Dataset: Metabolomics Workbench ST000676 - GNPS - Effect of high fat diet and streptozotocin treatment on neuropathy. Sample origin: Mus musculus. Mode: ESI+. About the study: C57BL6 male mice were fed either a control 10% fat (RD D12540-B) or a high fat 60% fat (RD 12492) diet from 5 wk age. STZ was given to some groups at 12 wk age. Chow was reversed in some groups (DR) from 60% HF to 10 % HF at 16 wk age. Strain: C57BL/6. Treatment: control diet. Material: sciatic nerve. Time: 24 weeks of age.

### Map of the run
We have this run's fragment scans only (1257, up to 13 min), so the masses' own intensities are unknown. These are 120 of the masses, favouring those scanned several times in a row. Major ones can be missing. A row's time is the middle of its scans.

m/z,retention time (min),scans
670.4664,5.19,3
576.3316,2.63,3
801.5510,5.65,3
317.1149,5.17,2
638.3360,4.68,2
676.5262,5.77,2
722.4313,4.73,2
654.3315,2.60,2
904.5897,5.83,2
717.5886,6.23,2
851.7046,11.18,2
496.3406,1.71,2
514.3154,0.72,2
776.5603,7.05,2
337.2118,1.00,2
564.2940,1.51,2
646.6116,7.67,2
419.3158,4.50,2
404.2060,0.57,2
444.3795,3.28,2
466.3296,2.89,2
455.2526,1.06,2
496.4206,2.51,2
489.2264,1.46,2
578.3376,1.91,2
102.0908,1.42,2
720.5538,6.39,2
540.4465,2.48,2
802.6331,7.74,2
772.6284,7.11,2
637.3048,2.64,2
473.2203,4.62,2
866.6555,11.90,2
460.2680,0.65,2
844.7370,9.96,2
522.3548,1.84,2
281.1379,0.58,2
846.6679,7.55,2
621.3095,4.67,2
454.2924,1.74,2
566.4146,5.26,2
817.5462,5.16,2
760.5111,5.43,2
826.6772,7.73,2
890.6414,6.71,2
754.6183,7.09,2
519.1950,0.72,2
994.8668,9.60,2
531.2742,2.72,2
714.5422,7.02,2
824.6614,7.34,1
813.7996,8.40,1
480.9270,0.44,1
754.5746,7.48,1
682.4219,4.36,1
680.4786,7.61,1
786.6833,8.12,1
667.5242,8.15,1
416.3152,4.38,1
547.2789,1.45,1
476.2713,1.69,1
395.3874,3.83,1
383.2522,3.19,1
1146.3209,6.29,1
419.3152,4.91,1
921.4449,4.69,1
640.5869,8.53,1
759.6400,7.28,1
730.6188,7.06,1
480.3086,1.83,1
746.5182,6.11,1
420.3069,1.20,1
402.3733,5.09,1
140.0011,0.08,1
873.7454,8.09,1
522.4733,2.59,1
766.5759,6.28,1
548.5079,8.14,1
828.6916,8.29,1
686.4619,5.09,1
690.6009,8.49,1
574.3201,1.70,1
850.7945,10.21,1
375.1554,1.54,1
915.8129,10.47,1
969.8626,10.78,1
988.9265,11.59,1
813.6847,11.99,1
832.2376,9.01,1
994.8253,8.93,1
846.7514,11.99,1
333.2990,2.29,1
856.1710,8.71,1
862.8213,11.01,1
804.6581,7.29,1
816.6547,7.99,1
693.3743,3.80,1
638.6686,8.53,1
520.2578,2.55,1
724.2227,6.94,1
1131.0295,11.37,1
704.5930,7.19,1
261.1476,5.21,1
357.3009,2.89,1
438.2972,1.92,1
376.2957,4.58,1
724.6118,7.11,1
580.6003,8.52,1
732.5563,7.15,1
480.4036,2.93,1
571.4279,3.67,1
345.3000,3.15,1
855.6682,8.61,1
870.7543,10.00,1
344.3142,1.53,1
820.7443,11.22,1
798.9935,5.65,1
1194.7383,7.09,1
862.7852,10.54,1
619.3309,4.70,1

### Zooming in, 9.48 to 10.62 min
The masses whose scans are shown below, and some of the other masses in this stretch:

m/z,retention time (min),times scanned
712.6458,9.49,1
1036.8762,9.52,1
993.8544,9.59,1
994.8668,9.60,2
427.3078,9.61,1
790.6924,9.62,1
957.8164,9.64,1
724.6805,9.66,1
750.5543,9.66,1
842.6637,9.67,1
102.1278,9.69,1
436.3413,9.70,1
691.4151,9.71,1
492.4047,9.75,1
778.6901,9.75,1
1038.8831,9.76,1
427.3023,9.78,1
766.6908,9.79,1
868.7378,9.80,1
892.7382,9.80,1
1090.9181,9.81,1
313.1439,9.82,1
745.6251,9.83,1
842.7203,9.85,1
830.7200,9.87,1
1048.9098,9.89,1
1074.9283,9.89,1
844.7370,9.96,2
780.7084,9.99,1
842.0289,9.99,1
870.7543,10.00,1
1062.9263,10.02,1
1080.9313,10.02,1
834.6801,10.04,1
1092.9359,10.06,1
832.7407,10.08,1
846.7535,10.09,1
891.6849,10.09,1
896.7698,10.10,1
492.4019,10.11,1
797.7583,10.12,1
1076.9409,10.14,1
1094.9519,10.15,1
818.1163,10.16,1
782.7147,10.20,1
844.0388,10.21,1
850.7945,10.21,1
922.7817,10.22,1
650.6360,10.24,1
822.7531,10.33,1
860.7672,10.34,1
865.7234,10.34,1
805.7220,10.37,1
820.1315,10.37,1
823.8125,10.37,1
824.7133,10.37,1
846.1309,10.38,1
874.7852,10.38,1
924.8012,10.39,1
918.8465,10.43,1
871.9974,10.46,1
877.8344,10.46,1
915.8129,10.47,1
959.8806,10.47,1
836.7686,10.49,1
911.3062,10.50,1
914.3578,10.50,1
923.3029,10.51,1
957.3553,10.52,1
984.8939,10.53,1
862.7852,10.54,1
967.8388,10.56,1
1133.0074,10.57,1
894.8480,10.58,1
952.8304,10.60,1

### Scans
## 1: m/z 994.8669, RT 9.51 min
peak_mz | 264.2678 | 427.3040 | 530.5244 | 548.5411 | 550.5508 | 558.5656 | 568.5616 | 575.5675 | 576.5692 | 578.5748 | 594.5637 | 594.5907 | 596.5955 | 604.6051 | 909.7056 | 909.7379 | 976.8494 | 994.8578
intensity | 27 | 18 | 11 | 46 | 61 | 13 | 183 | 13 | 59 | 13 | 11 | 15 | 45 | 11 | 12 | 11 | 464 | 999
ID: Likely the lipid HexCer 54:2;O3 (C60H115NO9, [M+H]+).
Peaks: 994.8578 C60H116NO9+ (precursor) | 976.8494 C60H114NO8+ | 596.5955 C38H78NO3+ | 576.5692 C38H74NO2+ | 568.5616 C36H74NO3+ | 550.5508 C36H72NO2+ | 548.5411 C36H70NO2+ | 264.2678 C18H34N+

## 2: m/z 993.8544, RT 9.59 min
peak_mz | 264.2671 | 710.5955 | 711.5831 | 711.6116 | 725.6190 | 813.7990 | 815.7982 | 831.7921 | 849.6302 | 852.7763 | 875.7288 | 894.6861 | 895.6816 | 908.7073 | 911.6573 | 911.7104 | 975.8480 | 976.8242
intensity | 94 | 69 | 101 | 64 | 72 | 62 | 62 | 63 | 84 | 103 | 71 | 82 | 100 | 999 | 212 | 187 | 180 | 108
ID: Tentative composition C60H114NO9+. The selected precursor is its M+1 isotope peak.

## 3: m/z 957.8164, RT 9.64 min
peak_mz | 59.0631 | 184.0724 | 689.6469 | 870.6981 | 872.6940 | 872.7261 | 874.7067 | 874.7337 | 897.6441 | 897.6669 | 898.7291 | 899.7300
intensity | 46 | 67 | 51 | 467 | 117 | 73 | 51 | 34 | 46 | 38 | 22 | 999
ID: Tentative composition C59H109N2O7+. Another ion of the same compound would help confirm this.

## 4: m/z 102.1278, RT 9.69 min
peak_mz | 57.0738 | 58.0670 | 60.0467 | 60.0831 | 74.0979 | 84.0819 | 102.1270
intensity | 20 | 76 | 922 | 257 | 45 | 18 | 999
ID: Tentative composition C6H16N+.

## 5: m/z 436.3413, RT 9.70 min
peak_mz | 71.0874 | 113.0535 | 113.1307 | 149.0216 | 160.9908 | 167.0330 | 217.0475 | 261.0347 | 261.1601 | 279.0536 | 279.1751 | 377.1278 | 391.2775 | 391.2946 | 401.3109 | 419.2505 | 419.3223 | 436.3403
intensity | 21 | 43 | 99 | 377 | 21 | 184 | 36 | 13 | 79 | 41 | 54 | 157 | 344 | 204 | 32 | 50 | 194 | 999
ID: Composition C26H46NO4+; not identified further. A better scan would help confirm this.

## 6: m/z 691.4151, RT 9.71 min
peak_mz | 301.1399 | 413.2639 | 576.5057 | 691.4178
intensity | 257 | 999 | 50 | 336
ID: Tentative composition C40H60NaO8+.
Peaks: 691.4178 C40H60NaO8+ (precursor) | 413.2639 C24H38NaO4+ | 301.1399 C16H22NaO4+

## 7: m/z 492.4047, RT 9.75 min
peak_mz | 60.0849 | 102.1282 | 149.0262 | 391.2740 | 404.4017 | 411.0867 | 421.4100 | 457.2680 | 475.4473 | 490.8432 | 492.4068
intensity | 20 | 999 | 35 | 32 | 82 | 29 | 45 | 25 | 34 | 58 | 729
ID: Tentative composition C30H54NO4+. A better scan would help confirm this.
Peaks: 492.4068 C30H54NO4+ (precursor) | 102.1282 C6H16N+

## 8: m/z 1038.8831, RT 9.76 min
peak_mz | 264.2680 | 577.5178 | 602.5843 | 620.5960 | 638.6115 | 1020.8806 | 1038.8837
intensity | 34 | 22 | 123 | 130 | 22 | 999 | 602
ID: Likely formula C62H119NO10 ([M+H]+, ion C62H120NO10+). Class: Sphingolipids.
Peaks: 1038.8837 C62H120NO10+ (precursor) | 1020.8806 C62H118NO9+ | 620.5960 C40H78NO3+ | 602.5843 C40H76NO2+

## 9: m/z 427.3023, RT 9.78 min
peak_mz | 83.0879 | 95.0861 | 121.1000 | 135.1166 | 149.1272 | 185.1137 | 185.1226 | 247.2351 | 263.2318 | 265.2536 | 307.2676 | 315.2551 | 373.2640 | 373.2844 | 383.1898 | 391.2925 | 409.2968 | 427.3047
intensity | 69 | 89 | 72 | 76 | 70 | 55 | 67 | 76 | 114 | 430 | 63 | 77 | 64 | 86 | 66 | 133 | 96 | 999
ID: Tentative composition C24H43O6+. A better scan would help confirm this.

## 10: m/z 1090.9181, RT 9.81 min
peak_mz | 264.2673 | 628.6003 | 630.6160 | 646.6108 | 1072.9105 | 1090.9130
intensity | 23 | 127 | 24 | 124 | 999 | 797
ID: Tentatively CCCCCCC=CCCCCCCCCCC(=O)OC1C(OCC(NC(=O)C(O)CCCCCCCCCCCCCCC=CCCCCCCCC)C(O)C=CCCCCCCCCCCC)OC(CO)C(O)C1O or a related isomer (C66H123NO10, [M+H]+). Class: Sphingolipids.
Peaks: 1090.9130 C66H124NO10+ (precursor) | 1072.9105 C66H122NO9+ | 646.6108 C42H80NO3+ | 628.6003 C42H78NO2+

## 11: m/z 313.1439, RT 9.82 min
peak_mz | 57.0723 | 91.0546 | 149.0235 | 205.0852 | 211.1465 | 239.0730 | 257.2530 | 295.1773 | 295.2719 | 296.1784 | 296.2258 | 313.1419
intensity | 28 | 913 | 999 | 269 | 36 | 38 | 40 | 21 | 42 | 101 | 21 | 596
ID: Likely Benzyl butyl phthalate, CCCCOC(=O)c1ccccc1C(=O)OCc1ccccc1 or a close isomer (C19H20O4, [M+H]+). Class: Benzene and substituted derivatives.
Peaks: 313.1419 C19H21O4+ (precursor) | 205.0852 C12H13O3+ | 149.0235 C8H5O3+ | 91.0546 C7H7+

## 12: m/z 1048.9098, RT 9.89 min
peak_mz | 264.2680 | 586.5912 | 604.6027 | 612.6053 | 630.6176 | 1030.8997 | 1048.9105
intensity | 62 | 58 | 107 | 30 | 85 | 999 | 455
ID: Tentative composition C64H122NO9+. Class: Sphingolipids.
Peaks: 1048.9105 C64H122NO9+ (precursor) | 1030.8997 C64H120NO8+ | 630.6176 C42H80NO2+ | 604.6027 C40H78NO2+ | 586.5912 C40H76NO+ | 264.2680 C18H34N+

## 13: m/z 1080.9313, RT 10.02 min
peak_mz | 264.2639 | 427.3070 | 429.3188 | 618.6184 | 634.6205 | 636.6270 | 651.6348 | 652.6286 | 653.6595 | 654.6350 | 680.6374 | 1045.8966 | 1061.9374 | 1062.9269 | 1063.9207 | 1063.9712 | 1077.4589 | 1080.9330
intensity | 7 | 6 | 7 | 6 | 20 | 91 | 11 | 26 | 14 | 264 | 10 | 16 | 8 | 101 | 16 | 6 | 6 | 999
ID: Tentatively CCCCCCCCCCCCC=CC(O)C(COC1OC(CO)C(O)C(O)C1OC(=O)CCCCCCCCCCCCCCCCCCCCCCCCCCC)NC(=O)C(O)CCCCCCCCCCCC or a related isomer (C65H125NO10, [M+H]+). Class: Sphingolipids.
Peaks: 1080.9330 C65H126NO10+ (precursor) | 1062.9269 C65H124NO9+ | 1045.8966 C65H121O9+ | 654.6350 C41H84NO4+ | 653.6595 C46H85O+ | 636.6270 C41H82NO3+

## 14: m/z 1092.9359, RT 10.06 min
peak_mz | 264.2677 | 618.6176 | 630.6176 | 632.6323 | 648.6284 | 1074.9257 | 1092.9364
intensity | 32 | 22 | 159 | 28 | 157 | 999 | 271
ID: Likely formula C66H125NO10 ([M+H]+, ion C66H126NO10+). Class: Sphingolipids.
Peaks: 1092.9364 C66H126NO10+ (precursor) | 1074.9257 C66H124NO9+ | 648.6284 C42H82NO3+ | 630.6176 C42H80NO2+
Chance of each structure for C66H125NO10 [M+H]+: CCCCCCC=CCCCCCCCCCC(=O)OC1C(OCC(NC(=O)C(O)CCCCCCCCCCCCCCCCCCCCCC)C(O)C=CCCCCCCCCCCCCC)OC(CO)C(O)C1O 0.15 | something else 0.85

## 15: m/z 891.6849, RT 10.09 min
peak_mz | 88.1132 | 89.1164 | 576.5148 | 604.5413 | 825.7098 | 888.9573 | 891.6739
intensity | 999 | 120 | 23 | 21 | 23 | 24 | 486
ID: Tentative composition C55H96KO6+. Another ion of the same compound would help confirm this.

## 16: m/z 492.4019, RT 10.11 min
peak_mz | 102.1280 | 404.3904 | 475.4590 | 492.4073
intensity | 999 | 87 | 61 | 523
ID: Tentative composition C30H54NO4+.
Peaks: 492.4073 C30H54NO4+ (precursor) | 404.3904 C27H50NO+ | 102.1280 C6H16N+

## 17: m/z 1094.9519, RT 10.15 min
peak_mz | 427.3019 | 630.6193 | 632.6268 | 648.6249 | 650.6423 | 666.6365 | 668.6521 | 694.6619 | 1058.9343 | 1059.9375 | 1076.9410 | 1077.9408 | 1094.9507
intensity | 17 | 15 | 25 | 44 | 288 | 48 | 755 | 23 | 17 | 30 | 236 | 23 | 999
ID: Tentatively CCCCCCCCCCCCCC=CC(O)C(COC1OC(CO)C(O)C(O)C1OC(=O)CCCCCCCCCCCCC)NC(=O)C(O)CCCCCCCCCCCCCCCCCCCCCCCCCC or a related isomer (C66H127NO10, [M+H]+). Class: Sphingolipids. A better scan would help confirm this.
Peaks: 1094.9507 C66H128NO10+ (precursor) | 1076.9410 C66H126NO9+ | 668.6521 C42H86NO4+ | 666.6365 C42H84NO4+ | 650.6423 C42H84NO3+ | 648.6249 C42H82NO3+

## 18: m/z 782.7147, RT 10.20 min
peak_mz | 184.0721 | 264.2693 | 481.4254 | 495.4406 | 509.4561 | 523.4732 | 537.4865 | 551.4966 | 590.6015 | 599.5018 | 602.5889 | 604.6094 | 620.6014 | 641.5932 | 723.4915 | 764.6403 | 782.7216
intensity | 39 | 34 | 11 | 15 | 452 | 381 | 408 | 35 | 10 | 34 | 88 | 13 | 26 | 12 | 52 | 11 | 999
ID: Tentative composition C48H94NO6+.

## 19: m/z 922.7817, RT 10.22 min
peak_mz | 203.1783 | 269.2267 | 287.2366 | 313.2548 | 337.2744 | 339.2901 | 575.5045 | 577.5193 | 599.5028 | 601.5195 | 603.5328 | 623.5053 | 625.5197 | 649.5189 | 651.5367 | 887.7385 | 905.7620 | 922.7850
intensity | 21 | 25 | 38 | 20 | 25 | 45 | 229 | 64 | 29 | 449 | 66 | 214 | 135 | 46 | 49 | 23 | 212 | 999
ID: Composition C59H104NO6+; not identified further. Class: Glycerolipids.
Peaks: 922.7850 C59H104NO6+ (precursor) | 905.7620 C59H101O6+ | 651.5367 C43H71O4+ | 649.5189 C43H69O4+ | 625.5197 C41H69O4+ | 623.5053 C41H67O4+ | 603.5328 C39H71O4+ | 601.5195 C39H69O4+ | 599.5028 C39H67O4+ | 577.5193 C37H69O4+ | 339.2901 C21H39O3+ | 337.2744 C21H37O3+ | 287.2366 C20H31O+ | 269.2267 C20H29+ | 203.1783 C15H23+

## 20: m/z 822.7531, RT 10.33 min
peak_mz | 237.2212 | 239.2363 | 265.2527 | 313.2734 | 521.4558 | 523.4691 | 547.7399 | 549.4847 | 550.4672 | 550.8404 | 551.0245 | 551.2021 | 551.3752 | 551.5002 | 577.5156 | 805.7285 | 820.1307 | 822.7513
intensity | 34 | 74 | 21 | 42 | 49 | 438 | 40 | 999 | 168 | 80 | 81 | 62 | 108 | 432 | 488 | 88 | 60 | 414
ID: Level 3: TG 48:1 | C51H96O6 | [M+NH4]+.
Peaks: 822.7513 C51H100NO6+ (precursor) | 805.7285 C51H97O6+ | 577.5156 C37H69O4+ | 551.5002 C35H67O4+ | 549.4847 C35H65O4+ | 523.4691 C33H63O4+ | 521.4558 C33H61O4+ | 313.2734 C19H37O3+ | 239.2363 C16H31O+

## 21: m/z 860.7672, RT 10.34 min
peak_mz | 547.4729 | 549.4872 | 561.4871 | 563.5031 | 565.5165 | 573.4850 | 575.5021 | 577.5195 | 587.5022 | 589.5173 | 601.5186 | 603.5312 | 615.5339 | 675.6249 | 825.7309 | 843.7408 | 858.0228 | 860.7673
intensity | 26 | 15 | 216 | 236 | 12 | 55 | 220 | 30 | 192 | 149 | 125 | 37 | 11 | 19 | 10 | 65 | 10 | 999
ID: Lipid: TG 51:3 (C54H98O6, [M+NH4]+).
Peaks: 860.7673 C54H102NO6+ (precursor) | 843.7408 C54H99O6+ | 825.7309 C54H97O5+ | 675.6249 C44H83O4+ | 615.5339 C40H71O4+ | 603.5312 C39H71O4+ | 601.5186 C39H69O4+ | 589.5173 C38H69O4+ | 587.5022 C38H67O4+ | 577.5195 C37H69O4+ | 575.5021 C37H67O4+ | 573.4850 C37H65O4+ | 565.5165 C36H69O4+ | 563.5031 C36H67O4+ | 561.4871 C36H65O4+ | 549.4872 C35H65O4+ | 547.4729 C35H63O4+

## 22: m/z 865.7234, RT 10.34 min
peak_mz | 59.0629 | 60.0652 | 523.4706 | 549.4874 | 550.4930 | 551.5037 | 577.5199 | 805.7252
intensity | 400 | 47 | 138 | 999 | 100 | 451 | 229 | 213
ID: Appears at about the same time as scan 21, and together they fit one molecule, C54H98O6, as [M+NH4]+ there and [M+Na]+ here. So this ion is probably C54H98NaO6+.
Peaks: 577.5199 C37H69O4+ | 551.5037 C35H67O4+

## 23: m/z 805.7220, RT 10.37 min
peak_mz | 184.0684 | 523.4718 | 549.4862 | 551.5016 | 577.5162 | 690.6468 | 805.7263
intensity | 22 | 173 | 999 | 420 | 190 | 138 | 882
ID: Comes out with scan 20, and the two masses fit one molecule, C51H96O6, as [M+NH4]+ there and [M+H]+ here. So this ion is probably C51H97O6+.
Peaks: 805.7263 C51H97O6+ (precursor) | 577.5162 C37H69O4+ | 551.5016 C35H67O4+ | 549.4862 C35H65O4+ | 523.4718 C33H63O4+

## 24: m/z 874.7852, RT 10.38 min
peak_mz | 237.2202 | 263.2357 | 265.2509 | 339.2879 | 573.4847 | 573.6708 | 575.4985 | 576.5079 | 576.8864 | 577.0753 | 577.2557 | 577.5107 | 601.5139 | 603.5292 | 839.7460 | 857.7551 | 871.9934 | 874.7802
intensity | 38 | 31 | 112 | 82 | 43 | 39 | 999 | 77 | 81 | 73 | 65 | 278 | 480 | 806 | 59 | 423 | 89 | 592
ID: [M+NH4]+ of TG 52:3, C55H100O6 (rule-based lipid annotation).
Peaks: 874.7802 C55H104NO6+ (precursor) | 857.7551 C55H101O6+ | 839.7460 C55H99O5+ | 603.5292 C39H71O4+ | 601.5139 C39H69O4+ | 575.4985 C37H67O4+ | 573.4847 C37H65O4+ | 339.2879 C21H39O3+ | 265.2509 C18H33O+

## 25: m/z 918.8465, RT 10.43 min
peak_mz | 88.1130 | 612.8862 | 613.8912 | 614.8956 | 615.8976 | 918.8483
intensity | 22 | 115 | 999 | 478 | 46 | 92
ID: Tentative composition C58H112NO6+. A better scan would help confirm this. Some main peaks are unassigned, so the spectrum may be mixed.

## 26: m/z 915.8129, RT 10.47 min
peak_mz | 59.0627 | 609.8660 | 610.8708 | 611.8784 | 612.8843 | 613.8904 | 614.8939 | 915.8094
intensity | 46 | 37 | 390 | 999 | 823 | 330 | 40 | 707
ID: Tentative composition C57H107N2O6+. Another ion of the same compound would help confirm this. Some main peaks are unassigned, so the spectrum may be mixed.

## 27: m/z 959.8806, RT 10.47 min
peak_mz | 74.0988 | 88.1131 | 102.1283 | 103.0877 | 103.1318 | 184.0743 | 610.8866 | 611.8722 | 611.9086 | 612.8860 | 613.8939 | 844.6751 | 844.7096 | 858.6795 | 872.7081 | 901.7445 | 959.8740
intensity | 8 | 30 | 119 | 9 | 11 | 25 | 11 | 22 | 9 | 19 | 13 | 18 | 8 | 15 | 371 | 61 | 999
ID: Tentative composition C61H116NO6+. The selected precursor is its M+1 isotope peak.

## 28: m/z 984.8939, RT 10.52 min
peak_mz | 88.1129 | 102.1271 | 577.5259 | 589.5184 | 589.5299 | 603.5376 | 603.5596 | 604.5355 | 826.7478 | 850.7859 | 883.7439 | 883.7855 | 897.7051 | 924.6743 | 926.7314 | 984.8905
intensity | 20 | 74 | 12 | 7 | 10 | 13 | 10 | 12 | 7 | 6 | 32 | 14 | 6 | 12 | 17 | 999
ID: Tentative composition C63H118NO6+.
Peaks: 984.8905 C63H118NO6+ (precursor) | 850.7859 C53H104NO6+ | 603.5596 C39H73NO3+• | 589.5184 C38H69O4+

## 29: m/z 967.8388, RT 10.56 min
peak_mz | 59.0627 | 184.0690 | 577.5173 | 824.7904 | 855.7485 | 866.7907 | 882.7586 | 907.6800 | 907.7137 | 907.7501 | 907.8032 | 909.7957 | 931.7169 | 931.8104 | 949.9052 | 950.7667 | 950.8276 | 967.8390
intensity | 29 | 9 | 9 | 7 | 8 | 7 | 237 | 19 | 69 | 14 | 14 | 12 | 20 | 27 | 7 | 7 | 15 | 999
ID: Tentative composition C61H111N2O6+. Another ion of the same compound would help confirm this.

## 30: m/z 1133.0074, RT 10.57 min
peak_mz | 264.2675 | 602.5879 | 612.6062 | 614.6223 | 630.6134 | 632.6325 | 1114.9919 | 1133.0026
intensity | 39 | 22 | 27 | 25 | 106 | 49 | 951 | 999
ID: Likely the lipid HexCer 64:3;O3 (C70H133NO9, [M+H]+).
Peaks: 1133.0026 C70H134NO9+ (precursor) | 1114.9919 C70H132NO8+ | 632.6325 C42H82NO2+ | 630.6134 C42H80NO2+ | 264.2675 C18H34N+

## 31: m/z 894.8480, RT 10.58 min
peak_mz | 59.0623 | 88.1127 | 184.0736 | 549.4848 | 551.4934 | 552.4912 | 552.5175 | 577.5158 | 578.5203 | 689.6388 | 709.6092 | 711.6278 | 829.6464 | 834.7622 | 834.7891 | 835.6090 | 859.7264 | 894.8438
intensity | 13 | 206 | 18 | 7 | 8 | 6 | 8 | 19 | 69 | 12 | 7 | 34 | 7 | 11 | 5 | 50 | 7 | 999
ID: Composition C56H112NO6+; not identified further. Class: Glycerolipids. A better scan would help confirm this.

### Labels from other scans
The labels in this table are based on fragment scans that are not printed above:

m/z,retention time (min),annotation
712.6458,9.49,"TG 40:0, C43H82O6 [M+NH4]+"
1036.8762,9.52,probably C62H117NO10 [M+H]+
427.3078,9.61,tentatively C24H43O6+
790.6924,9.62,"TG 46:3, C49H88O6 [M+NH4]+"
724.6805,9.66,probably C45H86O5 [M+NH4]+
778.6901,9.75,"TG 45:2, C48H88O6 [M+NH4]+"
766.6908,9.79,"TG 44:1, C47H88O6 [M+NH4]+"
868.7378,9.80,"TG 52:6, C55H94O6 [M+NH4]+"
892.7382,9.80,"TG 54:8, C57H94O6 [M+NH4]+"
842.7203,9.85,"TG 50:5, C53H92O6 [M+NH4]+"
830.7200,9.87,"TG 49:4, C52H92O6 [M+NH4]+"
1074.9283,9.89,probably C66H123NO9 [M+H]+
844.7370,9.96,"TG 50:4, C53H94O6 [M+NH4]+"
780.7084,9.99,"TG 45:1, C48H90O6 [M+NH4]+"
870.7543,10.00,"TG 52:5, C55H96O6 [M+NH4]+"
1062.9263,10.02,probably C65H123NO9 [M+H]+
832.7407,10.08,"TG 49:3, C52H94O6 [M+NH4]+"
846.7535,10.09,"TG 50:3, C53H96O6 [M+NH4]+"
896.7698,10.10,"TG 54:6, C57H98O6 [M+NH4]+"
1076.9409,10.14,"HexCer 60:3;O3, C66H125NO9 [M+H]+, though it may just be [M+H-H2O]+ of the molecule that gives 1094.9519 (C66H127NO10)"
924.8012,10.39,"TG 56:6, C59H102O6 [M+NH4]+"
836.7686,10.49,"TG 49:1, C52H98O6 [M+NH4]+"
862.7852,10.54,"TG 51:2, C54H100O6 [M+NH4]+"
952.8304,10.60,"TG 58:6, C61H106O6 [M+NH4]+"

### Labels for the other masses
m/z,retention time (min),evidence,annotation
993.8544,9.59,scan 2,perhaps an isotope peak of C60H114NO9+
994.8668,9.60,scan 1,"likely HexCer 54:2;O3, C60H115NO9 [M+H]+"
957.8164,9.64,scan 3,tentatively C59H109N2O7+
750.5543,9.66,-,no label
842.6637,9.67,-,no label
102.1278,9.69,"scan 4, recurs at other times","tentatively C6H16N+ (perhaps background, or a peak's tail)"
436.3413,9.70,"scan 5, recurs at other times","probably C26H46NO4+ (perhaps background, or a peak's tail)"
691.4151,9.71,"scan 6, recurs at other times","tentatively C40H60NaO8+ (perhaps background, or a peak's tail)"
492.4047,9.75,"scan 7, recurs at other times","tentatively C30H54NO4+ (perhaps background, or a peak's tail)"
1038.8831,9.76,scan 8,probably C62H119NO10 [M+H]+
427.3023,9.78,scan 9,tentatively C24H43O6+
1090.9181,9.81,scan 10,"tentatively CCCCCCC=CCCCCCCCCCC(=O)OC1C(OCC(NC(=O)C(O)CCCCCCCCCCCCCCC=CCCCCCCCC)C(O)C=CCCCCCCCCCCC)OC(CO)C(O)C1O or an isomer, C66H123NO10 [M+H]+"
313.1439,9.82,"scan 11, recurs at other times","likely Benzyl butyl phthalate or an isomer, C19H20O4 [M+H]+, usually a lab contaminant (perhaps background, or a peak's tail)"
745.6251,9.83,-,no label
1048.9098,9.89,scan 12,tentatively C64H122NO9+
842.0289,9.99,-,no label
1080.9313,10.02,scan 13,"tentatively CCCCCCCCCCCCC=CC(O)C(COC1OC(CO)C(O)C(O)C1OC(=O)CCCCCCCCCCCCCCCCCCCCCCCCCCC)NC(=O)C(O)CCCCCCCCCCCC or an isomer, C65H125NO10 [M+H]+"
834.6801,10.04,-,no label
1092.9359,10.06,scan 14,probably C66H125NO10 [M+H]+
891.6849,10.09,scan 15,tentatively C55H96KO6+
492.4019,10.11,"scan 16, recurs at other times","tentatively C30H54NO4+ (perhaps background, or a peak's tail)"
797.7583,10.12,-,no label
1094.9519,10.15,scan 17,"tentatively CCCCCCCCCCCCCC=CC(O)C(COC1OC(CO)C(O)C(O)C1OC(=O)CCCCCCCCCCCCC)NC(=O)C(O)CCCCCCCCCCCCCCCCCCCCCCCCCC or an isomer, C66H127NO10 [M+H]+"
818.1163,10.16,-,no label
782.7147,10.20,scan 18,perhaps an isotope peak of C48H94NO6+
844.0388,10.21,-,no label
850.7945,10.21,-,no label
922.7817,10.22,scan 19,C59H104NO6+
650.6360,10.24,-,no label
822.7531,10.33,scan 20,"TG 48:1, C51H96O6 [M+NH4]+"
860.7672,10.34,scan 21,"TG 51:3, C54H98O6 [M+NH4]+"
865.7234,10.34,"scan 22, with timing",probably [M+Na]+ of the molecule that gives 860.7672 (TG 51:3)
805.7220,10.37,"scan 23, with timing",probably [M+H]+ of the molecule that gives 822.7531 (TG 48:1)
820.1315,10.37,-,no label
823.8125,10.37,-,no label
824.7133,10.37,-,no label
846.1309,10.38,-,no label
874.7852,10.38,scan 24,"TG 52:3, C55H100O6 [M+NH4]+"
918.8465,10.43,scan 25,tentatively C58H112NO6+ (the spectrum may be mixed)
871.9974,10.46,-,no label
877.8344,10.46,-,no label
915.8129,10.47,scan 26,tentatively C57H107N2O6+ (the spectrum may be mixed)
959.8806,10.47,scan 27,perhaps an isotope peak of C61H116NO6+
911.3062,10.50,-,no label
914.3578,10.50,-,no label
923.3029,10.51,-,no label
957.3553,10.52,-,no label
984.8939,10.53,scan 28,tentatively C63H118NO6+
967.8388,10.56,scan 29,tentatively C61H111N2O6+
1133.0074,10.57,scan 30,"likely HexCer 64:3;O3, C70H133NO9 [M+H]+"
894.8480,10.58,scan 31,probably C56H112NO6+

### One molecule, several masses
- At 10.33 min, 2 masses probably come from one molecule, TG 48:1 (C51H96O6): 822.7531 [M+NH4]+ and 805.7220 [M+H]+.
- At 10.34 min, 2 masses probably come from one molecule, TG 51:3 (C54H98O6): 860.7672 [M+NH4]+ and 865.7234 [M+Na]+.